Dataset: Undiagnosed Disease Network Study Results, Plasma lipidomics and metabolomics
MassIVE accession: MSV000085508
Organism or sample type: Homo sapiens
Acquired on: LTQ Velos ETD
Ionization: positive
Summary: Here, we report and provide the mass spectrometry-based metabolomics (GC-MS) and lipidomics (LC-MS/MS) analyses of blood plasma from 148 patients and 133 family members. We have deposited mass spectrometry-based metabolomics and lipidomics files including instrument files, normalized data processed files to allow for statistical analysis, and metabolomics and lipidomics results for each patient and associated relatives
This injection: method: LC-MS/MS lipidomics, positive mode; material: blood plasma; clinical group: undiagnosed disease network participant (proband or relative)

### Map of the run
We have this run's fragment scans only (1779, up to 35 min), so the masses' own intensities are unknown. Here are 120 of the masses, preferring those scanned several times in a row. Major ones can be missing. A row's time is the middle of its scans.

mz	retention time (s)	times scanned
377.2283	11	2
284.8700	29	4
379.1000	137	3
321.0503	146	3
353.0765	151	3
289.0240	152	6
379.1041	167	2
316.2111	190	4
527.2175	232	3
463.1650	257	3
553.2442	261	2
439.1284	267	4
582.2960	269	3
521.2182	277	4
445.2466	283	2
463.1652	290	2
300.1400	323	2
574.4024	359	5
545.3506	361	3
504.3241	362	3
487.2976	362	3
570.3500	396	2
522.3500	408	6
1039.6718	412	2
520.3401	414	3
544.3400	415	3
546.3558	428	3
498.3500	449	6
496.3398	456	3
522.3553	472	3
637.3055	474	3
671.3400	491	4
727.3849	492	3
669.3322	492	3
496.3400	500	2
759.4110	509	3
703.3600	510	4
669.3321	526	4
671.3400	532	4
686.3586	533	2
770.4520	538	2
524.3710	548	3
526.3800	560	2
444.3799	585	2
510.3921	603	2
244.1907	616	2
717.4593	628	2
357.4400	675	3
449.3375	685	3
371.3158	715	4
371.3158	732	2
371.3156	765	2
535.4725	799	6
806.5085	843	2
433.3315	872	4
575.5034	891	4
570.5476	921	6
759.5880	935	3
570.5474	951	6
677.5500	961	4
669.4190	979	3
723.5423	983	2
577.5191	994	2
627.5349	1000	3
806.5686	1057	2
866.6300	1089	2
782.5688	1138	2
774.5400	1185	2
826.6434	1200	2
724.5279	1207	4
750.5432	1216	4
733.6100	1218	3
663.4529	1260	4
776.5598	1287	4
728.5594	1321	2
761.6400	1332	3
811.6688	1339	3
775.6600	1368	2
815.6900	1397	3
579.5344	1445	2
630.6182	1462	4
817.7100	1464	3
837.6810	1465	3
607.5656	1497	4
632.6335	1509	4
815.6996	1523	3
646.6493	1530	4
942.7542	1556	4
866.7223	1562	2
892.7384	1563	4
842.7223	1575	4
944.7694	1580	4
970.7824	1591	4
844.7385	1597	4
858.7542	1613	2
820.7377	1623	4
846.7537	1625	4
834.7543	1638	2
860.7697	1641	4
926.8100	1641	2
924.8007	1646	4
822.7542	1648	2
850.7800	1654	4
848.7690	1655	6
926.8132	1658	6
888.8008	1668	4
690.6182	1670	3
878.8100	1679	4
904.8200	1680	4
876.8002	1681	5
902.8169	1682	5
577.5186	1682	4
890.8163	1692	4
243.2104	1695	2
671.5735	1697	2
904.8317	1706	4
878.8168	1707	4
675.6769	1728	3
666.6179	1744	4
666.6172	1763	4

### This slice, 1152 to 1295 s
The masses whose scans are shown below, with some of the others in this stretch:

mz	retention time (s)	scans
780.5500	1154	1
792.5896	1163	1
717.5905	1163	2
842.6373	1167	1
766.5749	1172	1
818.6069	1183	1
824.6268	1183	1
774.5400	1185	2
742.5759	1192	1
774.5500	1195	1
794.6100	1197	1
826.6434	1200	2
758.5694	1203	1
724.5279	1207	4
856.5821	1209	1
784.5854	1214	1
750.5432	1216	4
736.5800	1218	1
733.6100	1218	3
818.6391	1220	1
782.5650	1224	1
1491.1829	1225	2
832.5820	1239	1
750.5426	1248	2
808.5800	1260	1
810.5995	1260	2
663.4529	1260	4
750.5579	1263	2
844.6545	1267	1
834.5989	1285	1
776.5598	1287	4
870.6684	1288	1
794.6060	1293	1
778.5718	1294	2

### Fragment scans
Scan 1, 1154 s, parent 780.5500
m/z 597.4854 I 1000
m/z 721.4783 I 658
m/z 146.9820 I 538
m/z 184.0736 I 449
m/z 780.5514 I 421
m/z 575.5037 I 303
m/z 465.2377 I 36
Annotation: C42H80NNaO8P+; most likely C42H80NO8P as [M+Na]+. No structure assigned. Likely class: Glycerophospholipids.
Peak formulas, by exact mass: 780.5514: precursor; 721.4783: C39H71NaO8P+; 575.5037: C37H67O4+; 146.9820: C2H5NaO4P+

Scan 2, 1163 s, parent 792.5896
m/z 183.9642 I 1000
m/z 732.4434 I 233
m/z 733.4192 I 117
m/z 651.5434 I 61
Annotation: Tentative composition C46H83NO7P+.
Peak formulas, by exact mass: 183.9642: C2H3NO7P+

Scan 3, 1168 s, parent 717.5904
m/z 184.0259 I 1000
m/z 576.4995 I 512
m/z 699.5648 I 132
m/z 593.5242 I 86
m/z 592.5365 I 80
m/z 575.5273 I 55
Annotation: Tentative composition C40H82N2O6P+. This scan alone may not settle the call.

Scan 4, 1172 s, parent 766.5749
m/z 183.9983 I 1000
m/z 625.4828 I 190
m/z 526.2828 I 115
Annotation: Tentative composition C44H81NO7P+. This scan alone may not settle the call. Much of the strong signal is not assigned to this ion.

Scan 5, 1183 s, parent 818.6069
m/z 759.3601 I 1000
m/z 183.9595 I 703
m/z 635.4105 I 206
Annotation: Tentative composition C48H85NO7P+. This scan alone may not settle the call. Much of the strong signal is not assigned to this ion.

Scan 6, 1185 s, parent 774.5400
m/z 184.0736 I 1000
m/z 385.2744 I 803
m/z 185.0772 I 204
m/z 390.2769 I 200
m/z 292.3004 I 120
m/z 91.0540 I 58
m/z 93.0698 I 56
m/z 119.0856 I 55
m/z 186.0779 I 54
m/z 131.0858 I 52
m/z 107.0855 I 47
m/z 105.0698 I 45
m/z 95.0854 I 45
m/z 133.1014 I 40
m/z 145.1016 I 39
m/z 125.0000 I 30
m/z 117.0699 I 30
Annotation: Ion formula C45H77NO7P+; adduct and structure open. Likely class: Glycerophospholipids.
Peak formulas, by exact mass: 390.2769: C20H41NO4P+; 385.2744: C25H37O3+; 292.3004: C20H38N+; 184.0736: C5H15NO4P+; 131.0858: C10H11+; 119.0856: C9H11+; 107.0855: C8H11+; 105.0698: C8H9+; 95.0854: C7H11+; 93.0698: C7H9+; 91.0540: C7H7+

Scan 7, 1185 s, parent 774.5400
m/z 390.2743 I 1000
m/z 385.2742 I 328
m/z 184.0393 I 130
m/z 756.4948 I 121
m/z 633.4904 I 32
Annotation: Tentative composition C45H77NO7P+. This scan alone may not settle the call.

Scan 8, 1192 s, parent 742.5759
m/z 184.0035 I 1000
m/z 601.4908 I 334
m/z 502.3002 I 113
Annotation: Tentative composition C42H81NO7P+. This scan alone may not settle the call.

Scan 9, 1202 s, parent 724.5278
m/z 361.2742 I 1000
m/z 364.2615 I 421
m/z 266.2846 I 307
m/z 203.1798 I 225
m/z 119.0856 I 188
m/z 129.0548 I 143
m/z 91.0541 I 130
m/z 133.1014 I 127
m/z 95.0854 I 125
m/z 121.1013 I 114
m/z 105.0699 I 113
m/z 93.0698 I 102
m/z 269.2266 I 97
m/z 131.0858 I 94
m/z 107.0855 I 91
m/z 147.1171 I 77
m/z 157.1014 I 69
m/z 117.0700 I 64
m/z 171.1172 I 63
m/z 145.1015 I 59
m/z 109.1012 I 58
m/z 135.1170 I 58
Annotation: Ion formula C41H75NO7P+; adduct and structure open. Likely class: Glycerophospholipids.
Peak formulas, by exact mass: 364.2615: C18H39NO4P+; 361.2742: C23H37O3+; 269.2266: C20H29+; 266.2846: C18H36N+; 203.1798: C15H23+; 171.1172: C13H15+; 157.1014: C12H13+; 147.1171: C11H15+; 145.1015: C11H13+; 135.1170: C10H15+; 133.1014: C10H13+; 131.0858: C10H11+; 129.0548: C6H9O3+; 121.1013: C9H13+; 119.0856: C9H11+; 117.0700: C9H9+; 109.1012: C8H13+; 107.0855: C8H11+; 105.0699: C8H9+; 95.0854: C7H11+; 93.0698: C7H9+; 91.0541: C7H7+

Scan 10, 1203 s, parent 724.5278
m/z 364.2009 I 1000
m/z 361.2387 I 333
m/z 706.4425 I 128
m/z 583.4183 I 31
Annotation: Tentative composition C41H75NO7P+. This scan alone may not settle the call.
Peak formulas, by exact mass: 361.2387: C22H33O4+

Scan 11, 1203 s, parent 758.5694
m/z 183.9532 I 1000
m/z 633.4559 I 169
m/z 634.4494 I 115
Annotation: Tentative composition C42H81NO8P+. This scan alone may not settle the call. Much of the strong signal is not assigned to this ion.

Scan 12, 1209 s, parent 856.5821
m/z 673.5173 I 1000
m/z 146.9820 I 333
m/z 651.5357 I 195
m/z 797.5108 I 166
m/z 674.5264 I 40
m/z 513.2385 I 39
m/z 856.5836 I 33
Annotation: Tentatively the lipid PC 40:6 (C48H84NO8P, [M+Na]+).
Peak formulas, by exact mass: 856.5836: precursor; 797.5108: C45H75NaO8P+; 651.5357: C43H71O4+; 146.9820: C2H5NaO4P+

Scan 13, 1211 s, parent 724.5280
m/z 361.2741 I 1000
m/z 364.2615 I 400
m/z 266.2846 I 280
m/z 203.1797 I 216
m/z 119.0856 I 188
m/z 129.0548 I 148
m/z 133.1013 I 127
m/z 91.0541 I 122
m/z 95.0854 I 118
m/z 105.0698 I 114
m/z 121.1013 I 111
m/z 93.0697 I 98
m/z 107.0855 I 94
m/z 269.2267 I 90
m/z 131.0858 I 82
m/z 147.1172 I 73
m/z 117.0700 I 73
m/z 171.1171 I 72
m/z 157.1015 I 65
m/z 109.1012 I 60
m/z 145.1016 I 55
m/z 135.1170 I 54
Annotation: Ion formula C41H75NO7P+; adduct and structure open. Likely class: Glycerophospholipids.
Peak formulas, by exact mass: 364.2615: C18H39NO4P+; 361.2741: C23H37O3+; 269.2267: C20H29+; 266.2846: C18H36N+; 203.1797: C15H23+; 171.1171: C13H15+; 157.1015: C12H13+; 147.1172: C11H15+; 145.1016: C11H13+; 135.1170: C10H15+; 133.1013: C10H13+; 131.0858: C10H11+; 129.0548: C6H9O3+; 121.1013: C9H13+; 119.0856: C9H11+; 117.0700: C9H9+; 109.1012: C8H13+; 107.0855: C8H11+; 105.0698: C8H9+; 95.0854: C7H11+; 93.0697: C7H9+; 91.0541: C7H7+

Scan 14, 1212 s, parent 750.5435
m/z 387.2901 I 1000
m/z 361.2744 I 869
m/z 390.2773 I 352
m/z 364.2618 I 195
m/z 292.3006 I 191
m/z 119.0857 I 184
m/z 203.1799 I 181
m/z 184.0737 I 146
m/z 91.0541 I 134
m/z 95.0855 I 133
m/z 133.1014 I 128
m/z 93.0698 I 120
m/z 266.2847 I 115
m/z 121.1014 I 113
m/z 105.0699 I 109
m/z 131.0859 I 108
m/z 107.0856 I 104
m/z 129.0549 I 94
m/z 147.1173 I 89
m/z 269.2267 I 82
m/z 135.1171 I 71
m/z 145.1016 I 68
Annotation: Ion formula C43H77NO7P+; adduct and structure open. Likely class: Glycerophospholipids.
Peak formulas, by exact mass: 390.2773: C20H41NO4P+; 387.2901: C25H39O3+; 364.2618: C18H39NO4P+; 361.2744: C23H37O3+; 292.3006: C20H38N+; 269.2267: C20H29+; 266.2847: C18H36N+; 203.1799: C15H23+; 184.0737: C5H15NO4P+; 147.1173: C11H15+; 145.1016: C11H13+; 135.1171: C10H15+; 133.1014: C10H13+; 131.0859: C10H11+; 129.0549: C6H9O3+; 121.1014: C9H13+; 119.0857: C9H11+; 107.0856: C8H11+; 105.0699: C8H9+; 95.0855: C7H11+; 93.0698: C7H9+; 91.0541: C7H7+

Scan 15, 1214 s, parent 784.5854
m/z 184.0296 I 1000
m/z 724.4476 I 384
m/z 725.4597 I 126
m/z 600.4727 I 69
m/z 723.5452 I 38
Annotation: Tentative composition C44H83NO8P+. This scan alone may not settle the call.

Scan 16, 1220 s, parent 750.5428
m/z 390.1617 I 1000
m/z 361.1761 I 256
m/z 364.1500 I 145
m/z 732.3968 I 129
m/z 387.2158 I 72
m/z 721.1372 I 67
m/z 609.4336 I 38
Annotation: Tentative composition C43H77NO7P+.

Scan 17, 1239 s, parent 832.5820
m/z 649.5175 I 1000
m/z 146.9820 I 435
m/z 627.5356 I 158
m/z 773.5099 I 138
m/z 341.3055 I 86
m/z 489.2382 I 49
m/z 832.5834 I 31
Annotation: Tentatively the lipid PC 38:4 (C46H84NO8P, [M+Na]+).
Peak formulas, by exact mass: 832.5834: precursor; 773.5099: C43H75NaO8P+; 627.5356: C41H71O4+; 489.2382: C25H39NaO6P+; 341.3055: C21H41O3+; 146.9820: C2H5NaO4P+

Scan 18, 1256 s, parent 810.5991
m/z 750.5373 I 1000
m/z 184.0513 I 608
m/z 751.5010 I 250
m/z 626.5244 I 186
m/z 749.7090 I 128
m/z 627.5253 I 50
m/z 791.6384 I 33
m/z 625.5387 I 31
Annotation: Tentative composition C46H85NO8P+. This scan alone may not settle the call.

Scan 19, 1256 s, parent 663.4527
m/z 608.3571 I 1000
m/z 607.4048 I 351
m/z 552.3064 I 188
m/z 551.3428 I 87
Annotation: Ion formula C42H64O4P+; adduct and structure open. This scan alone may not settle the call. Much of the strong signal is not assigned to this ion.

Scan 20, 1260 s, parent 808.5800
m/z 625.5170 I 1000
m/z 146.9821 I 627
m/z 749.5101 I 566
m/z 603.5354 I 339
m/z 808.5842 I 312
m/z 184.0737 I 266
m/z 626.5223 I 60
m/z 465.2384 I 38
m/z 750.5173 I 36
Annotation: Ion formula C44H84NNaO8P+; adduct and structure open. Likely class: Glycerophospholipids.
Peak formulas, by exact mass: 808.5842: precursor; 749.5101: C41H75NaO8P+; 603.5354: C39H71O4+; 146.9821: C2H5NaO4P+

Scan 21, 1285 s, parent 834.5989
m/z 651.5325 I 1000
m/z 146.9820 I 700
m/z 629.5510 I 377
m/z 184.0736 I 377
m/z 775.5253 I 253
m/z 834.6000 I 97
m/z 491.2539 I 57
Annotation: Tentative composition C46H86NNaO8P+. Likely class: Glycerophospholipids.
Peak formulas, by exact mass: 834.6000: precursor; 775.5253: C43H77NaO8P+; 629.5510: C41H73O4+; 491.2539: C25H41NaO6P+; 146.9820: C2H5NaO4P+

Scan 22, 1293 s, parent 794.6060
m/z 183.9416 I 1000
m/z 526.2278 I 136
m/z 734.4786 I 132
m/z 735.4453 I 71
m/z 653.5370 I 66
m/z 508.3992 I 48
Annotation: Tentative composition C46H85NO7P+. Much of the strong signal is not assigned to this ion.

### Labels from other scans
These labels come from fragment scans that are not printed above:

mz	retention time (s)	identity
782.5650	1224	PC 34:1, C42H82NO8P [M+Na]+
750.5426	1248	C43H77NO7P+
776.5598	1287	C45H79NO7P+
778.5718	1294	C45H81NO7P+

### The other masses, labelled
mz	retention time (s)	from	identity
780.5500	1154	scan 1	probably C42H80NO8P [M+Na]+
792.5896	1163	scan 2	tentatively C46H83NO7P+
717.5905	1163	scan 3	tentatively C40H82N2O6P+
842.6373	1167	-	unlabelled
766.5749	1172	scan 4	tentatively C44H81NO7P+ (the spectrum may be mixed)
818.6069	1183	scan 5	tentatively C48H85NO7P+ (the spectrum may be mixed)
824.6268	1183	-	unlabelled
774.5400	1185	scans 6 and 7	C45H77NO7P+
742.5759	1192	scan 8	tentatively C42H81NO7P+
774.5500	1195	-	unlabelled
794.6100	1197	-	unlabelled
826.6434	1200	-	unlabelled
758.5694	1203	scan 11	tentatively C42H81NO8P+ (the spectrum may be mixed)
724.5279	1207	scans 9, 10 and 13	C41H75NO7P+
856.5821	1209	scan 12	tentatively PC 40:6, C48H84NO8P [M+Na]+
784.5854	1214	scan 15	tentatively C44H83NO8P+
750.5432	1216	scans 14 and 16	C43H77NO7P+
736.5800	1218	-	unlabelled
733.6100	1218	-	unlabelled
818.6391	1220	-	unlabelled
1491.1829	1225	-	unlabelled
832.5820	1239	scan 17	tentatively PC 38:4, C46H84NO8P [M+Na]+
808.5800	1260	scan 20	C44H84NNaO8P+
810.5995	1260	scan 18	tentatively C46H85NO8P+
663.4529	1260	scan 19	probably C42H64O4P+ (the spectrum may be mixed)
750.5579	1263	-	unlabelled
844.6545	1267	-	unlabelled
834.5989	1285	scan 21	tentatively C46H86NNaO8P+
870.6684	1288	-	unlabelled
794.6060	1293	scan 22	tentatively C46H85NO7P+ (the spectrum may be mixed)